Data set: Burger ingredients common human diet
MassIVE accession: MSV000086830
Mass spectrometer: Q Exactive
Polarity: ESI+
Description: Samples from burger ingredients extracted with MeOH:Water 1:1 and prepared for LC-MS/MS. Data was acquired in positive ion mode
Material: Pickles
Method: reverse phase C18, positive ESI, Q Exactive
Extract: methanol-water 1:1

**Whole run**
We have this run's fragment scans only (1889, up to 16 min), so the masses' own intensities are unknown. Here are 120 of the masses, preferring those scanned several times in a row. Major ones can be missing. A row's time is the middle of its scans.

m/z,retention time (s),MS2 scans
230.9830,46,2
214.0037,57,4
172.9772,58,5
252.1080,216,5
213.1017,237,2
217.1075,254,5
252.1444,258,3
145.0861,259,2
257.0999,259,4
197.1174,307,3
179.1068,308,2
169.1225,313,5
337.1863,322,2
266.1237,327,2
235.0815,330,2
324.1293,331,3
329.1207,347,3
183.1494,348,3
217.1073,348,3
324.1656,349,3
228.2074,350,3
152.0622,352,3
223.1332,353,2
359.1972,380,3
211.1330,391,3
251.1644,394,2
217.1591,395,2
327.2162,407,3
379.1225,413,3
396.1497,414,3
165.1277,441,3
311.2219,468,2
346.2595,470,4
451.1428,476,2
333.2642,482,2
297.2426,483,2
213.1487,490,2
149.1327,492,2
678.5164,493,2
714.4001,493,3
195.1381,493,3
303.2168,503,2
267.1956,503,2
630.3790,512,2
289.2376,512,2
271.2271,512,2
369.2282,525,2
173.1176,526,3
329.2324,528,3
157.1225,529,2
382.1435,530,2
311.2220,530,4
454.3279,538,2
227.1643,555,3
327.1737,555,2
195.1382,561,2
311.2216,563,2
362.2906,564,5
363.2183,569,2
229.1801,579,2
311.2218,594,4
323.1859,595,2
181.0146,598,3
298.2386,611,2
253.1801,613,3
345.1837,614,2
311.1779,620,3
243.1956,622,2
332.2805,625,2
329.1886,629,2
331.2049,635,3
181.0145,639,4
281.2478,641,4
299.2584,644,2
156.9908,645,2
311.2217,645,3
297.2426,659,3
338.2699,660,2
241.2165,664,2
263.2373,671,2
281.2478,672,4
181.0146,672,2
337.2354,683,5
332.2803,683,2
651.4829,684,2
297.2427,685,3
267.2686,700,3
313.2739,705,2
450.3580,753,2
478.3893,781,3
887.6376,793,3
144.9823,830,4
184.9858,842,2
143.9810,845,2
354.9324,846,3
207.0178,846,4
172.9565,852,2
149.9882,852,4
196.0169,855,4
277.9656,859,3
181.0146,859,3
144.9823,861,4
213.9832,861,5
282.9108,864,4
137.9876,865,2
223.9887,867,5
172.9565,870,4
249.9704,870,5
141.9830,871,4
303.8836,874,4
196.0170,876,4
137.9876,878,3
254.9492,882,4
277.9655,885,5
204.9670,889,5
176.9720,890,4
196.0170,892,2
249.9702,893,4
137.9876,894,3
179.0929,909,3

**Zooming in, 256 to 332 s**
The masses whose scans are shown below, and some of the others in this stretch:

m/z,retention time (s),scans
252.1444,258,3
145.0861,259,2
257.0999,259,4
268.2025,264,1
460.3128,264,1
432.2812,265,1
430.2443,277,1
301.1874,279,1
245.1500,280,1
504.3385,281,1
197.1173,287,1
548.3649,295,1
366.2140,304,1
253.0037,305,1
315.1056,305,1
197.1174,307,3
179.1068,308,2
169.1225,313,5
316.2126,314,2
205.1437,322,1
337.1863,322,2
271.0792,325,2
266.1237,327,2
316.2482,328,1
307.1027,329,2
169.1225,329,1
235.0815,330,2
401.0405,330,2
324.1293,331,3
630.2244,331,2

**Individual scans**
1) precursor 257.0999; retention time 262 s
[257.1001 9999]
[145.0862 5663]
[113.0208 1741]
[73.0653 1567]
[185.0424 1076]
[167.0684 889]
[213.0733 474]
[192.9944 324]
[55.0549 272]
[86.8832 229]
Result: Ion C10H18NaO6+, likely [M+Na]+ of C10H18O6; structure open. Likely class: Carboxylic acids and derivatives.
Fragment ions:
257.1001 precursor
213.0733 C8H14NaO5+ loss of C2H4O
185.0424 C6H10NaO5+ loss of C4H8O
167.0684 C7H12NaO3+ loss of C3H6O3
145.0862 C7H13O3+ loss of C3H5NaO3
113.0208 C3H6NaO3+ loss of C7H12O3
73.0653 C4H9O+ loss of C6H9NaO5
55.0549 C4H7+

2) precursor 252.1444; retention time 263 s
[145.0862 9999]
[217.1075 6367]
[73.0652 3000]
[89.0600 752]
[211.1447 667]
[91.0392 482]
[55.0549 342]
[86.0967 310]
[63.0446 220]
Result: Elutes with scan 1, and together they fit one molecule, C10H18O6, as [M+Na]+ there and [M+NH4]+ here. That would make the ion C10H22NO6+.
Fragment ions:
217.1075 C10H17O5+ loss of H2O + NH3
145.0862 C7H13O3+ loss of C3H9NO3
91.0392 C3H7O3+ loss of C7H15NO3
89.0600 C4H9O2+ loss of C6H13NO4
73.0652 C4H9O+ loss of C6H13NO5

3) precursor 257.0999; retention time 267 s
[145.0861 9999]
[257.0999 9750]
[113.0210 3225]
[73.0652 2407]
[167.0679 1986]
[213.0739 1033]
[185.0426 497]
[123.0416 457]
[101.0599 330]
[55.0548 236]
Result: Ion C10H18NaO6+, likely [M+Na]+ of C10H18O6; structure open. Likely class: Carboxylic acids and derivatives.
Fragment ions:
257.0999 precursor
213.0739 C8H14NaO5+ loss of C2H4O
185.0426 C6H10NaO5+ loss of C4H8O
167.0679 C7H12NaO3+ loss of C3H6O3
145.0861 C7H13O3+ loss of C3H5NaO3
123.0416 C5H8NaO2+ loss of C5H10O4
113.0210 C3H6NaO3+ loss of C7H12O3
73.0652 C4H9O+ loss of C6H9NaO5

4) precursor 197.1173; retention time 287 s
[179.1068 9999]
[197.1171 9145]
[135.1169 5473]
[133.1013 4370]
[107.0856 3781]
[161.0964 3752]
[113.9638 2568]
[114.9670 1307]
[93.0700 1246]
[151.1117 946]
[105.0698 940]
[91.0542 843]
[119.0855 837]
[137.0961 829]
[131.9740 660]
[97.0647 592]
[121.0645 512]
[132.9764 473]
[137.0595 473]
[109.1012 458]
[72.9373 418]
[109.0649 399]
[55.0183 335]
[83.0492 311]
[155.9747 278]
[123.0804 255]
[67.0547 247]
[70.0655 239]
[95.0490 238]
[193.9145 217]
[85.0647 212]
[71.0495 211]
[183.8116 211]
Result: [M+H]+ of Loliolide (C11H16O3); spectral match. C1(=O)C=C2C(C)(C)CC(O)CC2(C)O1. Belongs to Organoheterocyclic compounds > Benzofurans.
Fragment ions:
197.1171 precursor
179.1068 C11H15O2+ loss of H2O
161.0964 C11H13O+ loss of 2 H2O
151.1117 C10H15O+ loss of CH2O2
137.0961 C9H13O+ loss of C2H4O2
137.0595 C8H9O2+ loss of C3H8O
135.1169 C10H15+ loss of CH2O3
133.1013 C10H13+ loss of CH2O2 + H2O
123.0804 C8H11O+ loss of C3H6O2
121.0645 C8H9O+ loss of C3H8O2
119.0855 C9H11+ loss of C2H6O3
109.1012 C8H13+ loss of C3H4O3
109.0649 C7H9O+ loss of C4H8O2
107.0856 C8H11+ loss of C3H6O3
105.0698 C8H9+ loss of C3H8O3
95.0490 C6H7O+ loss of C5H10O2
93.0700 C7H9+ loss of C4H8O3
91.0542 C7H7+ loss of C4H10O3
83.0492 C5H7O+ loss of C6H10O2

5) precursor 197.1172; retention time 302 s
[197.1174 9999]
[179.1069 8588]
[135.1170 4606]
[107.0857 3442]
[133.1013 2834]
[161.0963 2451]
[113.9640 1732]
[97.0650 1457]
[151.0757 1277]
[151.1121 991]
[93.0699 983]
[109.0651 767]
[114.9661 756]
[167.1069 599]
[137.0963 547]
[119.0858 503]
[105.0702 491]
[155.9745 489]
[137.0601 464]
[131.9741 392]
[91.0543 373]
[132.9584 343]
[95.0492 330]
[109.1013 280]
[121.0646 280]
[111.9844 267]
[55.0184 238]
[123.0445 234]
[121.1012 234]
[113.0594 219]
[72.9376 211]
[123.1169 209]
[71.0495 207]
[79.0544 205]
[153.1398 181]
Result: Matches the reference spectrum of Loliolide. Formula C11H16O3, ion [M+H]+, structure CC1(C)CC(O)CC2(C)OC(=O)C=C12. Belongs to Organoheterocyclic compounds > Benzofurans.
Fragment ions:
197.1174 precursor
179.1069 C11H15O2+ loss of H2O
161.0963 C11H13O+ loss of 2 H2O
151.1121 C10H15O+ loss of CH2O2
151.0757 C9H11O2+ loss of C2H6O
137.0963 C9H13O+ loss of C2H4O2
137.0601 C8H9O2+ loss of C3H8O
135.1170 C10H15+ loss of CH2O3
133.1013 C10H13+ loss of CH2O2 + H2O
123.1169 C9H15+ loss of C2H2O3
123.0445 C7H7O2+ loss of C4H10O
121.0646 C8H9O+ loss of C3H8O2
119.0858 C9H11+ loss of C2H6O3
113.0594 C6H9O2+ loss of C5H8O
109.1013 C8H13+ loss of C3H4O3
109.0651 C7H9O+ loss of C4H8O2
107.0857 C8H11+ loss of C3H6O3
105.0702 C8H9+ loss of C3H8O3
95.0492 C6H7O+ loss of C5H10O2
93.0699 C7H9+ loss of C4H8O3
91.0543 C7H7+ loss of C4H10O3
79.0544 C6H7+ loss of C5H10O3

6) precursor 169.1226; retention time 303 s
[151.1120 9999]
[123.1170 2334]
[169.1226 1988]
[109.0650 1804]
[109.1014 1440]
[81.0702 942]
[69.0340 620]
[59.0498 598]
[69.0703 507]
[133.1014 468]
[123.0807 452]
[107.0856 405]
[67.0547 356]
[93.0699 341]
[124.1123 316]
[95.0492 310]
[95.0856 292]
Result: Ion C10H17O2+, likely [M+H]+ of C10H16O2; structure open.
Fragment ions:
169.1226 precursor
151.1120 C10H15O+ loss of H2O
133.1014 C10H13+ loss of 2 H2O
123.1170 C9H15+ loss of CH2O2
123.0807 C8H11O+ loss of C2H6O
109.1014 C8H13+ loss of C2H4O2
109.0650 C7H9O+ loss of C3H8O
107.0856 C8H11+ loss of C2H6O2
81.0702 C6H9+ loss of C4H8O2
69.0703 C5H9+ loss of C5H8O2
69.0340 C4H5O+ loss of C6H12O
59.0498 C3H7O+ loss of C7H10O
Possible structures for C10H16O2 [M+H]+ (probability):
CC1=CC(=O)C(O)C(C)CC1C (0.06)
5-(2-hydroxypropan-2-yl)-3-methylcyclohex-2-en-1-one, CC1=CC(=O)CC(C(C)(C)O)C1 (0.05)
8-Hydroxycarvotanacetone, CC1=CCC(C(C)(C)O)CC1=O (0.04)
CC1=CC(O)C(C(C)C)CC1=O (0.04)
none of these (0.81)

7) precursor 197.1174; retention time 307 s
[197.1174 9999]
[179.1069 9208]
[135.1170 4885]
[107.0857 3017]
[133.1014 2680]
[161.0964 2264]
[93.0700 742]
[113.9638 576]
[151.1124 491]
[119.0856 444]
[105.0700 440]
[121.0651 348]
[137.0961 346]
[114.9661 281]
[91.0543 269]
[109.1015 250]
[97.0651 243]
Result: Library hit: Loliolide; C11H16O3; [M+H]+; CC1(C)CC(O)CC2(C)OC(=O)C=C12. Class: Benzofurans.
Fragment ions:
197.1174 precursor
179.1069 C11H15O2+ loss of H2O
161.0964 C11H13O+ loss of 2 H2O
151.1124 C10H15O+ loss of CH2O2
137.0961 C9H13O+ loss of C2H4O2
135.1170 C10H15+ loss of CH2O3
133.1014 C10H13+ loss of CH2O2 + H2O
121.0651 C8H9O+ loss of C3H8O2
119.0856 C9H11+ loss of C2H6O3
109.1015 C8H13+ loss of C3H4O3
107.0857 C8H11+ loss of C3H6O3
105.0700 C8H9+ loss of C3H8O3
93.0700 C7H9+ loss of C4H8O3
91.0543 C7H7+ loss of C4H10O3

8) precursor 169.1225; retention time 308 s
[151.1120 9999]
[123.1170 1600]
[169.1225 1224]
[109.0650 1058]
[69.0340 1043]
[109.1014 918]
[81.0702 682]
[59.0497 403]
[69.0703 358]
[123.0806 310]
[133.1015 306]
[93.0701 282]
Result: Ion C10H17O2+, likely [M+H]+ of C10H16O2; structure open.
Fragment ions:
169.1225 precursor
151.1120 C10H15O+ loss of H2O
123.1170 C9H15+ loss of CH2O2
109.1014 C8H13+ loss of C2H4O2
109.0650 C7H9O+ loss of C3H8O
81.0702 C6H9+ loss of C4H8O2
69.0340 C4H5O+ loss of C6H12O
59.0497 C3H7O+ loss of C7H10O
Possible structures for C10H16O2 [M+H]+ (probability):
CC1=CC(=O)C(O)C(C)CC1C (0.06)
5-(2-hydroxypropan-2-yl)-3-methylcyclohex-2-en-1-one, CC1=CC(=O)CC(C(C)(C)O)C1 (0.05)
8-Hydroxycarvotanacetone, CC1=CCC(C(C)(C)O)CC1=O (0.04)
CC1=CC(O)C(C(C)C)CC1=O (0.04)
none of these (0.81)

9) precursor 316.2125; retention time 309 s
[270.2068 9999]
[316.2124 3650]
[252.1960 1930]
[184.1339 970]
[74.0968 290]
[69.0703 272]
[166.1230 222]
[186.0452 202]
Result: Ion C16H30NO5+, likely [M+H]+ of C16H29NO5; structure open. Likely class: Carboxylic acids and derivatives.
Fragment ions:
316.2124 precursor
270.2068 C15H28NO3+ loss of CH2O2
252.1960 C15H26NO2+ loss of CH2O2 + H2O
184.1339 C10H18NO2+ loss of C6H12O3

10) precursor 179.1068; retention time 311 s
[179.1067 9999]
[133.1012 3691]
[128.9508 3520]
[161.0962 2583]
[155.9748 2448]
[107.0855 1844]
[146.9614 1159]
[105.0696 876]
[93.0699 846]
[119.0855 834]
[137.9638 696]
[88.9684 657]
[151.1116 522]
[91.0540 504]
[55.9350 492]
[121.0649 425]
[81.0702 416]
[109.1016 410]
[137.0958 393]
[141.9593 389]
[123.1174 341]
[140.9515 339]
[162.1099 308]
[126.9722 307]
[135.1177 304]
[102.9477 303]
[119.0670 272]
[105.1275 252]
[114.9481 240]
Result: Elutes with scan 5, and the two masses fit one molecule, C11H16O3, as [M+H]+ there and [M+H-H2O]+ here. So this ion is probably C11H15O2+.
Fragment ions:
179.1067 precursor
161.0962 C11H13O+ loss of H2O
151.1116 C10H15O+ loss of CO
137.0958 C9H13O+ loss of C2H2O
135.1177 C10H15+ loss of CO2
133.1012 C10H13+ loss of CH2O2
123.1174 C9H15+ loss of C2O2
121.0649 C8H9O+ loss of C3H6O
119.0855 C9H11+ loss of C2H4O2
109.1016 C8H13+ loss of C3H2O2
107.0855 C8H11+ loss of C3H4O2
105.0696 C8H9+ loss of C3H6O2
93.0699 C7H9+ loss of C4H6O2
91.0540 C7H7+ loss of C4H8O2
81.0702 C6H9+ loss of C5H6O2
Possible structures (probability):
Loliolide, CC1(C)CC(O)CC2(C)OC(=O)C=C12 as [M+H-H2O]+ (0.11)
4a,7-dimethyl-6,8a-dihydro-5H-chromen-2-one, CC1=CC2OC(=O)C=CC2(C)CC1 as [M+H]+ (0.04)
none of these (0.85)

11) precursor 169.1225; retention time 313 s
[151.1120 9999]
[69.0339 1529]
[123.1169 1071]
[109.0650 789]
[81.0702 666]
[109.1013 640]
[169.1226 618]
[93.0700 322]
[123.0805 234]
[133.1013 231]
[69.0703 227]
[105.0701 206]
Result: Ion C10H17O2+, likely [M+H]+ of C10H16O2; structure open.
Fragment ions:
169.1226 precursor
151.1120 C10H15O+ loss of H2O
123.1169 C9H15+ loss of CH2O2
109.1013 C8H13+ loss of C2H4O2
109.0650 C7H9O+ loss of C3H8O
81.0702 C6H9+ loss of C4H8O2
69.0339 C4H5O+ loss of C6H12O
Possible structures for C10H16O2 [M+H]+ (probability):
CC1=CC(=O)C(O)C(C)CC1C (0.06)
5-(2-hydroxypropan-2-yl)-3-methylcyclohex-2-en-1-one, CC1=CC(=O)CC(C(C)(C)O)C1 (0.05)
8-Hydroxycarvotanacetone, CC1=CCC(C(C)(C)O)CC1=O (0.04)
CC1=CC(O)C(C(C)C)CC1=O (0.04)
none of these (0.81)

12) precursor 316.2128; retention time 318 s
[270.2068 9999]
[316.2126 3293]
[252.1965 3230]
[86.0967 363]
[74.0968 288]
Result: Ion C16H30NO5+, likely [M+H]+ of C16H29NO5; structure open. Likely class: Carboxylic acids and derivatives.
Fragment ions:
316.2126 precursor
270.2068 C15H28NO3+ loss of CH2O2
252.1965 C15H26NO2+ loss of CH2O2 + H2O

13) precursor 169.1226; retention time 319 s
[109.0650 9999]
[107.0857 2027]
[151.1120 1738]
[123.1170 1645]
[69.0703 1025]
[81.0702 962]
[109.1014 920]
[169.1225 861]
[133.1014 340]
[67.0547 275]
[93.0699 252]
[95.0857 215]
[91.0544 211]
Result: Ion formula C10H17O2+; adduct and structure open.
Fragment ions:
169.1225 precursor
151.1120 C10H15O+ loss of H2O
123.1170 C9H15+ loss of CH2O2
109.1014 C8H13+ loss of C2H4O2
109.0650 C7H9O+ loss of C3H8O
107.0857 C8H11+ loss of C2H6O2
81.0702 C6H9+ loss of C4H8O2
69.0703 C5H9+ loss of C5H8O2

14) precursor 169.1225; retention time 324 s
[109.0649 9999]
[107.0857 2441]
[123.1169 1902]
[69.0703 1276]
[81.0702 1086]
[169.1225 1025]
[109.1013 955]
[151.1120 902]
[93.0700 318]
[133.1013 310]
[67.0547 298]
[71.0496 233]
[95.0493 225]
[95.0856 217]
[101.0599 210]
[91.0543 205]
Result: Ion formula C10H17O2+; adduct and structure open.
Fragment ions:
169.1225 precursor
151.1120 C10H15O+ loss of H2O
123.1169 C9H15+ loss of CH2O2
109.1013 C8H13+ loss of C2H4O2
109.0649 C7H9O+ loss of C3H8O
107.0857 C8H11+ loss of C2H6O2
81.0702 C6H9+ loss of C4H8O2
69.0703 C5H9+ loss of C5H8O2

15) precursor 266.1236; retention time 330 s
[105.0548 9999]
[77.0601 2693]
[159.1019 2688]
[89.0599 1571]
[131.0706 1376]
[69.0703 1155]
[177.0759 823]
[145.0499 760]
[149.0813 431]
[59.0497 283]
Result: Ion formula C10H20NO7+; adduct and structure open. Likely class: Carboxylic acids and derivatives.
Fragment ions:
177.0759 C7H13O5+ loss of C3H7NO2
159.1019 C8H15O3+ loss of C2H5NO4
149.0813 C6H13O4+ loss of C4H7NO3
145.0499 C6H9O4+ loss of C4H11NO3
131.0706 C6H11O3+ loss of C4H9NO4
105.0548 C4H9O3+ loss of C6H11NO4
89.0599 C4H9O2+ loss of C6H11NO5
77.0601 C3H9O2+ loss of C7H11NO5
69.0703 C5H9+ loss of C5H11NO7

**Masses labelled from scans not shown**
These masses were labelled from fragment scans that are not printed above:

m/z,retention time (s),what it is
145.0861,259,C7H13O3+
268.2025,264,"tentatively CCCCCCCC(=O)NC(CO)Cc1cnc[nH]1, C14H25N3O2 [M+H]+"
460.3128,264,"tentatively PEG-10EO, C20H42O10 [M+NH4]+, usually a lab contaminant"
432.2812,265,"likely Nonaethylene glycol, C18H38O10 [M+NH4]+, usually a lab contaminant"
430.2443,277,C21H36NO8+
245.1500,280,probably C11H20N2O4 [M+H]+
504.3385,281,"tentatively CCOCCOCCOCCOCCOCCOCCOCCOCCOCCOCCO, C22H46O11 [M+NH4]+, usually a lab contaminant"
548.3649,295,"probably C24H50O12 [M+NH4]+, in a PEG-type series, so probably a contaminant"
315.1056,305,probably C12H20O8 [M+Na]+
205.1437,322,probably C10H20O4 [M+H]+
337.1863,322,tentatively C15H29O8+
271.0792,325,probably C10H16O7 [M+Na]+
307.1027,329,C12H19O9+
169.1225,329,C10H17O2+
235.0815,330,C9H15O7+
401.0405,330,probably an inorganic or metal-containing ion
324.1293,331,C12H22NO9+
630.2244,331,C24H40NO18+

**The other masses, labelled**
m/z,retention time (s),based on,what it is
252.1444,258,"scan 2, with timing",probably [M+NH4]+ of the molecule that gives 257.0999 (C10H18O6)
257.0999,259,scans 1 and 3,probably C10H18O6 [M+Na]+
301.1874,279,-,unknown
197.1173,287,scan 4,"putatively Loliolide, C11H16O3 [M+H]+"
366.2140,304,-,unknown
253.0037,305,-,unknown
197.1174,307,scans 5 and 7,"putatively Loliolide, C11H16O3 [M+H]+"
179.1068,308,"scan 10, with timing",probably [M+H-H2O]+ of the molecule that gives 197.1174 (putatively Loliolide)
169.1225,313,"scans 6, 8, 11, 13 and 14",probably C10H16O2 [M+H]+
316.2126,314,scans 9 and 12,probably C16H29NO5 [M+H]+
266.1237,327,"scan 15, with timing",probably [M+NH4]+ of the molecule that gives 271.0792 (C10H16O7)
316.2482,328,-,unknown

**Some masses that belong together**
- At 259 s, 2 masses probably come from one molecule, C10H18O6: 257.0999 [M+Na]+ and 252.1444 [M+NH4]+.
- At 307 s, 2 masses probably come from one molecule, putatively Loliolide (C11H16O3): 197.1174 [M+H]+ and 179.1068 [M+H-H2O]+.
- At 325 s, 2 masses probably come from one molecule, C10H16O7: 271.0792 [M+Na]+ and 266.1237 [M+NH4]+.